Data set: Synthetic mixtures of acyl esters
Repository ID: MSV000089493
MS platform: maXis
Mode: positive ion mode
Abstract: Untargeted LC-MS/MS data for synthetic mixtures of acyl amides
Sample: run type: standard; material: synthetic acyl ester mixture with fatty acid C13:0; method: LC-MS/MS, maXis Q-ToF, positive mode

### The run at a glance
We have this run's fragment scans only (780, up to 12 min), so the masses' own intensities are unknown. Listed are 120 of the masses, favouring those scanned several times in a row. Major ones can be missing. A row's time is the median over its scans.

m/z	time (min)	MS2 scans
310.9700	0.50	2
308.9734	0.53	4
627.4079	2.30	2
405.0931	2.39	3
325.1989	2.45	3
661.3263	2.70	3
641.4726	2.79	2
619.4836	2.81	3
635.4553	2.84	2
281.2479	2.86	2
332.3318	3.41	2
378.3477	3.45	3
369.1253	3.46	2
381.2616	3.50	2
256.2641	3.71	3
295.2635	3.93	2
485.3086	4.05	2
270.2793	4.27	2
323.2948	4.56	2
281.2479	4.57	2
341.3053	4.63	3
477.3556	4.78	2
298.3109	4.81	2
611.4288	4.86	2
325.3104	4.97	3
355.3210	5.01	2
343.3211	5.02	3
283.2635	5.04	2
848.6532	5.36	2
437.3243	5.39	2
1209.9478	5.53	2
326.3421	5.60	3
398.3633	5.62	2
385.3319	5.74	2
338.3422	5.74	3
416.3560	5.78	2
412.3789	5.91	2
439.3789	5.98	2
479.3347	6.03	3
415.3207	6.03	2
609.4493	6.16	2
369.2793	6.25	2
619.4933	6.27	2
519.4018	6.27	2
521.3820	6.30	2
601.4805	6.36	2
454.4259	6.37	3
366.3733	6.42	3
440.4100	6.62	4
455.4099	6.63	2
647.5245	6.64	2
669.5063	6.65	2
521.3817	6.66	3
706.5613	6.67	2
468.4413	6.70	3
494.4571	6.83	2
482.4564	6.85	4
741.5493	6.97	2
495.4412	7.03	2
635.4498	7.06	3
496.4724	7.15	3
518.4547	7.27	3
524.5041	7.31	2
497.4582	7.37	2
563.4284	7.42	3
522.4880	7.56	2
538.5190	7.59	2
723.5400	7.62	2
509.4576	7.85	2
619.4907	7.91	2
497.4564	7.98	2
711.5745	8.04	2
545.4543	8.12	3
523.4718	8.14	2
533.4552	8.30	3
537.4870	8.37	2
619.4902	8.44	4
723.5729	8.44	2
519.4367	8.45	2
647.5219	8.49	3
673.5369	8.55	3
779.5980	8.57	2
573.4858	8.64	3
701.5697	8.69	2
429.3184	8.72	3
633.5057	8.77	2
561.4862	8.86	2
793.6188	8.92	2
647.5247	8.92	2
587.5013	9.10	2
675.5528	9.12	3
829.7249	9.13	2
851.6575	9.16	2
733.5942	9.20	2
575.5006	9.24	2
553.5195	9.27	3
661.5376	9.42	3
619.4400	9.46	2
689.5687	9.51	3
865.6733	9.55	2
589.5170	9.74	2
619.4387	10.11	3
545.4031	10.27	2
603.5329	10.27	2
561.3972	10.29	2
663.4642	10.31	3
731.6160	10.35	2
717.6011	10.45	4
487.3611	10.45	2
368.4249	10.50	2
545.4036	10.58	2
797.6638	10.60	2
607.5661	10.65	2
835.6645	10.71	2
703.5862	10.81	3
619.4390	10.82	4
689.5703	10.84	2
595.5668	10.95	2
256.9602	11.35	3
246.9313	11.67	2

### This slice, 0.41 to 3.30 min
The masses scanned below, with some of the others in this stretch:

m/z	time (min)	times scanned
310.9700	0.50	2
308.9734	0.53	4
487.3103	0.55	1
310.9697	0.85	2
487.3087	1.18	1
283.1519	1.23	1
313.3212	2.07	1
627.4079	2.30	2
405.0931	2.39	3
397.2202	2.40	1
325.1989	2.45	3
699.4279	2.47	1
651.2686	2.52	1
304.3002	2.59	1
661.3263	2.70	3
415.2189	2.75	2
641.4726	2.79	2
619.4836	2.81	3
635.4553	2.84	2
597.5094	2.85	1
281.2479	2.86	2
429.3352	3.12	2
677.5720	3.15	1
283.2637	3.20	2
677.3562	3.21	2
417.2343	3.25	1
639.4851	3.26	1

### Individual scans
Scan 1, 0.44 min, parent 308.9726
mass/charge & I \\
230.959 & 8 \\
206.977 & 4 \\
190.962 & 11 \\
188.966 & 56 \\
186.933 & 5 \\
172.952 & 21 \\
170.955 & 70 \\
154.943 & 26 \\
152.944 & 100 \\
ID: Reads as inorganic or metal-containing ion.

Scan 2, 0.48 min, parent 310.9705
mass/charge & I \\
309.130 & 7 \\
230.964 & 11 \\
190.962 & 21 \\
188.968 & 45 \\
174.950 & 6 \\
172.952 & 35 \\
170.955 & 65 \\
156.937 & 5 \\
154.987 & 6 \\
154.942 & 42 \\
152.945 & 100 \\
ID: Reads as inorganic or metal-containing ion.

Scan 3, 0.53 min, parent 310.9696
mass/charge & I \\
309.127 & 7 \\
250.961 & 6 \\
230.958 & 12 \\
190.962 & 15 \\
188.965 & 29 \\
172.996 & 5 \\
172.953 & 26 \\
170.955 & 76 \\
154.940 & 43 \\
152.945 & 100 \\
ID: Reads as inorganic or metal-containing ion.

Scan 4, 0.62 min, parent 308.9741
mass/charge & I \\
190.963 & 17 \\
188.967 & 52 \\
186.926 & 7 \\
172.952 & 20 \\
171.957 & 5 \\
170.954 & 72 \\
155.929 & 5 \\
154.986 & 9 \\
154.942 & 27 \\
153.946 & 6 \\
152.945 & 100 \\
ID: Reads as inorganic or metal-containing ion.

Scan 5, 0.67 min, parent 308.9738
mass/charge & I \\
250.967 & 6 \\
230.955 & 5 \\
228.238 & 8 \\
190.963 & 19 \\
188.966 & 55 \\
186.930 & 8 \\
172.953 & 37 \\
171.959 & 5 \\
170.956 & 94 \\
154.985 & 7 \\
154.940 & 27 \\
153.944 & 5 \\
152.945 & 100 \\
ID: Reads as inorganic or metal-containing ion.

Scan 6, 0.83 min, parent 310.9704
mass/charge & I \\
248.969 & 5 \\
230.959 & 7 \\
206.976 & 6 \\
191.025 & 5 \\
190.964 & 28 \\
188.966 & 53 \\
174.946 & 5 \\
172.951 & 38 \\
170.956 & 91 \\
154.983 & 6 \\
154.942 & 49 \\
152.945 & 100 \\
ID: Reads as inorganic or metal-containing ion.

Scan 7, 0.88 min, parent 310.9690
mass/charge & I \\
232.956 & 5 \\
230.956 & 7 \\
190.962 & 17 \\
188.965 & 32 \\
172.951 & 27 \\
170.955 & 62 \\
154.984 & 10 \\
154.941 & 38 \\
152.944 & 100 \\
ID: Reads as inorganic or metal-containing ion.

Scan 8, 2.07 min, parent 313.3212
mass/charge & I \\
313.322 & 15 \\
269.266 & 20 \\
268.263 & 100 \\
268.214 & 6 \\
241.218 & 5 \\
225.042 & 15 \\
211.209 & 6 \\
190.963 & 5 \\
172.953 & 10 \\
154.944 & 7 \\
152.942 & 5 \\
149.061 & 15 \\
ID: Tentative composition C19H41N2O+. This scan alone may not settle the call.
Peak formulas, by exact mass: m/z 313.322 C19H41N2O+ (precursor); m/z 268.263 C17H34NO+ (C2H7N lost)
Chance of each structure for C19H40N2O [M+H]+: N-[3-(dimethylamino)propyl]tetradecanamide, CCCCCCCCCCCCCC(=O)NCCCN(C)C 14%; N-[2-(dimethylamino)ethyl]-N-methyltetradecanamide, CCCCCCCCCCCCCC(=O)N(C)CCN(C)C 6%; other 80%

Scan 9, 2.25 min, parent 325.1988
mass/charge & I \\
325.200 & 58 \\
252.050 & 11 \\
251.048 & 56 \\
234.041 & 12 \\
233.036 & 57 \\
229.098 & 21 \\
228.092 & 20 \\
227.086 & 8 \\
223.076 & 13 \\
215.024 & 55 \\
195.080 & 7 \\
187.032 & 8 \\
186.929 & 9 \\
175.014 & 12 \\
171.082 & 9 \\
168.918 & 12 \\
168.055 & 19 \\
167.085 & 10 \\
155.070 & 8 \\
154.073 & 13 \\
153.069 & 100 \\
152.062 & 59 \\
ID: Unassigned.

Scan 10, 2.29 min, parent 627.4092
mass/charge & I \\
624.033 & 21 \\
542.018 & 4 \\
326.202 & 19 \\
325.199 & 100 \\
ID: Tentative composition C32H60NaO10+.
Peak formulas, by exact mass: m/z 325.199 C16H30NaO5+

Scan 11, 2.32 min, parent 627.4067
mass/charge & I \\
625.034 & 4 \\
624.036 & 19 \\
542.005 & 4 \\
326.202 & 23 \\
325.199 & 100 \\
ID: Tentative composition C32H60NaO10+.

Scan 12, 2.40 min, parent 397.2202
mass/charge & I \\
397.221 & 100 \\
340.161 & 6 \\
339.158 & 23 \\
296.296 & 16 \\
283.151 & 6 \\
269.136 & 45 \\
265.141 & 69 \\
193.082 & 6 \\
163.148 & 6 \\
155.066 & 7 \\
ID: C19H34NaO7+; most likely C19H34O7 as [M+Na]+. No structure assigned.
Peak formulas, by exact mass: m/z 397.221 C19H34NaO7+ (precursor); m/z 283.151 C13H24NaO5+; m/z 269.136 C12H22NaO5+; m/z 265.141 C13H22NaO4+; m/z 193.082 C9H14NaO3+; m/z 163.148 C12H19+
Chance of each structure for C19H34O7 [M+Na]+: CCC(C)C(O)C(=O)OC(C(=O)OC(C(=O)OC)C(C)CC)C(C)CC (in silico) 14%; other 86%

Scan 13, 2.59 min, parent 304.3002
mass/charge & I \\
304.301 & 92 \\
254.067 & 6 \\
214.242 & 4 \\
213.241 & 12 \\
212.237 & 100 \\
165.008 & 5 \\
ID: The ion is C21H38N+.
Peak formulas, by exact mass: m/z 304.301 C21H38N+ (precursor); m/z 212.237 C14H30N+ (C7H8 lost)

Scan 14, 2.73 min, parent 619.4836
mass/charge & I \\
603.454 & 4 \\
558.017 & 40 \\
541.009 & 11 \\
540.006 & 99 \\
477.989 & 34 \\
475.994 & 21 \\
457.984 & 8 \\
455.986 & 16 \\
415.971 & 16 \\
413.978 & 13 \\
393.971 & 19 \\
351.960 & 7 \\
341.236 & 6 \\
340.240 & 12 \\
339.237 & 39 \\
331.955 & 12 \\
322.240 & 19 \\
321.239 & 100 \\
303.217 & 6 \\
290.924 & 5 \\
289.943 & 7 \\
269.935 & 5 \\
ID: Tentative composition C33H68N2O6P+. This scan alone may not settle the call. Much of the strong signal is not assigned to this ion.

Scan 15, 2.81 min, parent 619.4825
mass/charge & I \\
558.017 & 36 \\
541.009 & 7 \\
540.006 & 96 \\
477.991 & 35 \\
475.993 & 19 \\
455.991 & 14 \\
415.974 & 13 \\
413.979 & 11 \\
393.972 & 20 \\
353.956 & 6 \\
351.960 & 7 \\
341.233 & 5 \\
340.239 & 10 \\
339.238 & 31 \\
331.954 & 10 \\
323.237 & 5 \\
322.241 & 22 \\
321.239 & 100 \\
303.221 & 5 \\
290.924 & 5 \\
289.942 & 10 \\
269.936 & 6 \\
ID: The ion is C33H68N2O6P+. This scan alone may not settle the call. Much of the strong signal is not assigned to this ion.

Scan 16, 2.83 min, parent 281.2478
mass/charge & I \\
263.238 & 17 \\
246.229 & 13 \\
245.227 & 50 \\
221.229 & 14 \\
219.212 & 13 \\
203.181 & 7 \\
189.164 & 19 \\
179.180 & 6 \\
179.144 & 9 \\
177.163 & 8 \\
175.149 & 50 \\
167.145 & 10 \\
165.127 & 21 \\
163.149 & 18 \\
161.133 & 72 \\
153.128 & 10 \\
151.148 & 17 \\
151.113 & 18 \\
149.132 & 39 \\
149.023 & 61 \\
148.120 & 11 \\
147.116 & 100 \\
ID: C18H33O2+; most likely C18H32O2 as [M+H]+. No structure assigned.

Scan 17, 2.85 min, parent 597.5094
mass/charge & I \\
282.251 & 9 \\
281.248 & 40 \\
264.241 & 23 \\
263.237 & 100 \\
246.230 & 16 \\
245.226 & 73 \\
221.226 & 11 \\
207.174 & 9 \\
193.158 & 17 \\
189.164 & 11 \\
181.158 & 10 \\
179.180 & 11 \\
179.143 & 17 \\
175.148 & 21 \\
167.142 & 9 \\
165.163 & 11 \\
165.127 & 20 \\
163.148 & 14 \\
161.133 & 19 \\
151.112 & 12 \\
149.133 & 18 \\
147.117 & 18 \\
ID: The ion is C36H69O6+.
Peak formulas, by exact mass: m/z 263.237 C18H31O+; m/z 245.226 C18H29+; m/z 221.226 C16H29+; m/z 207.174 C14H23O+; m/z 193.158 C13H21O+; m/z 189.164 C14H21+; m/z 181.158 C12H21O+; m/z 179.143 C12H19O+; m/z 175.148 C13H19+; m/z 167.142 C11H19O+; m/z 165.163 C12H21+; m/z 165.127 C11H17O+; m/z 163.148 C12H19+; m/z 161.133 C12H17+; m/z 151.112 C10H15O+; m/z 149.133 C11H17+; m/z 147.117 C11H15+

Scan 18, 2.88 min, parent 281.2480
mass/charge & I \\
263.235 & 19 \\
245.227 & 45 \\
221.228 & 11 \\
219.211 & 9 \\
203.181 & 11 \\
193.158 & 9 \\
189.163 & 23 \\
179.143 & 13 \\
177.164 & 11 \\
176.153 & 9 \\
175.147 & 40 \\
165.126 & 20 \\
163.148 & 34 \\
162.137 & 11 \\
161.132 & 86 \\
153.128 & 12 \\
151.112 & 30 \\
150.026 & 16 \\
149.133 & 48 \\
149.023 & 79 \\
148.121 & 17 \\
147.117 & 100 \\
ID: Losses from the precursor: 2 H2O to 245.227. Fragments with one fitting formula: 163.148 C12H19+, 153.128 C10H17O+, 151.112 C10H15O+, 149.133 C11H17+.

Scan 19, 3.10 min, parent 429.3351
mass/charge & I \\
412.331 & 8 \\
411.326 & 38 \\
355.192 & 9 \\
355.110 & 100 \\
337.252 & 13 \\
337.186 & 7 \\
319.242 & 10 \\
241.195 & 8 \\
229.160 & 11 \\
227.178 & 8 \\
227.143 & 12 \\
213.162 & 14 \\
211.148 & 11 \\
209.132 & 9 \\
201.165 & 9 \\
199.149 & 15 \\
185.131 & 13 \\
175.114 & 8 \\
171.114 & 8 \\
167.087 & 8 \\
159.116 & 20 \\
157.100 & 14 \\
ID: Tentative composition C28H45O3+. This scan alone may not settle the call.

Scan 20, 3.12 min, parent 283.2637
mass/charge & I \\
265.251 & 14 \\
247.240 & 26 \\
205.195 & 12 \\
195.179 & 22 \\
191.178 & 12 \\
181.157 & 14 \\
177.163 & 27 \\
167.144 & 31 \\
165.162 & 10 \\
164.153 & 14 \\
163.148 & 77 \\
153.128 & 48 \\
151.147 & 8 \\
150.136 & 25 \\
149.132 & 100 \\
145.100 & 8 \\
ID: C18H35O2+; most likely C18H34O2 as [M+H]+. No structure assigned.

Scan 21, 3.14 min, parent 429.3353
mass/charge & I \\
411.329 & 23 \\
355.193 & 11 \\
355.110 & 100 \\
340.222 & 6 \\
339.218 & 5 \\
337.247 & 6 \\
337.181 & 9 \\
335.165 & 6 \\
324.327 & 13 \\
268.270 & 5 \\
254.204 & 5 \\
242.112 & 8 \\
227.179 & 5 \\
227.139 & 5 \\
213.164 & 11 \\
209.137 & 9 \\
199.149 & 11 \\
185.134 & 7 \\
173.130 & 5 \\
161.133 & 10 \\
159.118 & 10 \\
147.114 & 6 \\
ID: Tentative composition C28H45O3+. This scan alone may not settle the call.

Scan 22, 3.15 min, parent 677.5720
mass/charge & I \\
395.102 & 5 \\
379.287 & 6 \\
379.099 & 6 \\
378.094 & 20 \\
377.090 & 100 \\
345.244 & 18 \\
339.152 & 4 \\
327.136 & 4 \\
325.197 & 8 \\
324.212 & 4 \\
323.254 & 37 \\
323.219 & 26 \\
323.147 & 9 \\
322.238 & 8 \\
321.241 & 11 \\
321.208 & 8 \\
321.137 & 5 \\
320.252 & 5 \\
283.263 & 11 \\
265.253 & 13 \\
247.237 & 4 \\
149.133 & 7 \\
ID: The ion is C42H77O6+. This scan alone may not settle the call. Much of the strong signal is not assigned to this ion.

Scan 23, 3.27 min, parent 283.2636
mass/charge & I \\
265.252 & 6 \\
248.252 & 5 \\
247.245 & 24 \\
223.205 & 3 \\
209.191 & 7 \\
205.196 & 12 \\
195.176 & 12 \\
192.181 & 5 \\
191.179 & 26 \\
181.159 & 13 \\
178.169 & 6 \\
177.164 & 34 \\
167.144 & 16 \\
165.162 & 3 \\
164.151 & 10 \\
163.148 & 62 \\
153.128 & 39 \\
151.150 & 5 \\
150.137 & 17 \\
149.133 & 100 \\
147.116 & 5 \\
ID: Tentative composition C18H35O2+. Another ion of the same compound would help confirm this.

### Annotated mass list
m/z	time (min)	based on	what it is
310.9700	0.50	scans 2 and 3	probably an inorganic or metal-containing ion
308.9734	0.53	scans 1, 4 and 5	probably an inorganic or metal-containing ion
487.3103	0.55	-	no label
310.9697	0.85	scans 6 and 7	probably an inorganic or metal-containing ion
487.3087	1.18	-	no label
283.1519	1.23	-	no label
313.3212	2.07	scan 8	tentatively C19H41N2O+
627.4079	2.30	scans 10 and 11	tentatively C32H60NaO10+
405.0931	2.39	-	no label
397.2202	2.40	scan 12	probably C19H34O7 [M+Na]+
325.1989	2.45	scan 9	no label
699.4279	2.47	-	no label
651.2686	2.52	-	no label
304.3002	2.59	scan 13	C21H38N+
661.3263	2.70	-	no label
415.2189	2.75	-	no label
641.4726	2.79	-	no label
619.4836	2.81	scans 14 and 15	tentatively C33H68N2O6P+ (the spectrum may be mixed)
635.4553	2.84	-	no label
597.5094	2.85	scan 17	C36H69O6+
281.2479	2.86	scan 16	probably C18H32O2 [M+H]+
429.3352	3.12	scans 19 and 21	tentatively C28H45O3+
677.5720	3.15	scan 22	probably C42H77O6+ (the spectrum may be mixed)
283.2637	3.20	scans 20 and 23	probably C18H34O2 [M+H]+
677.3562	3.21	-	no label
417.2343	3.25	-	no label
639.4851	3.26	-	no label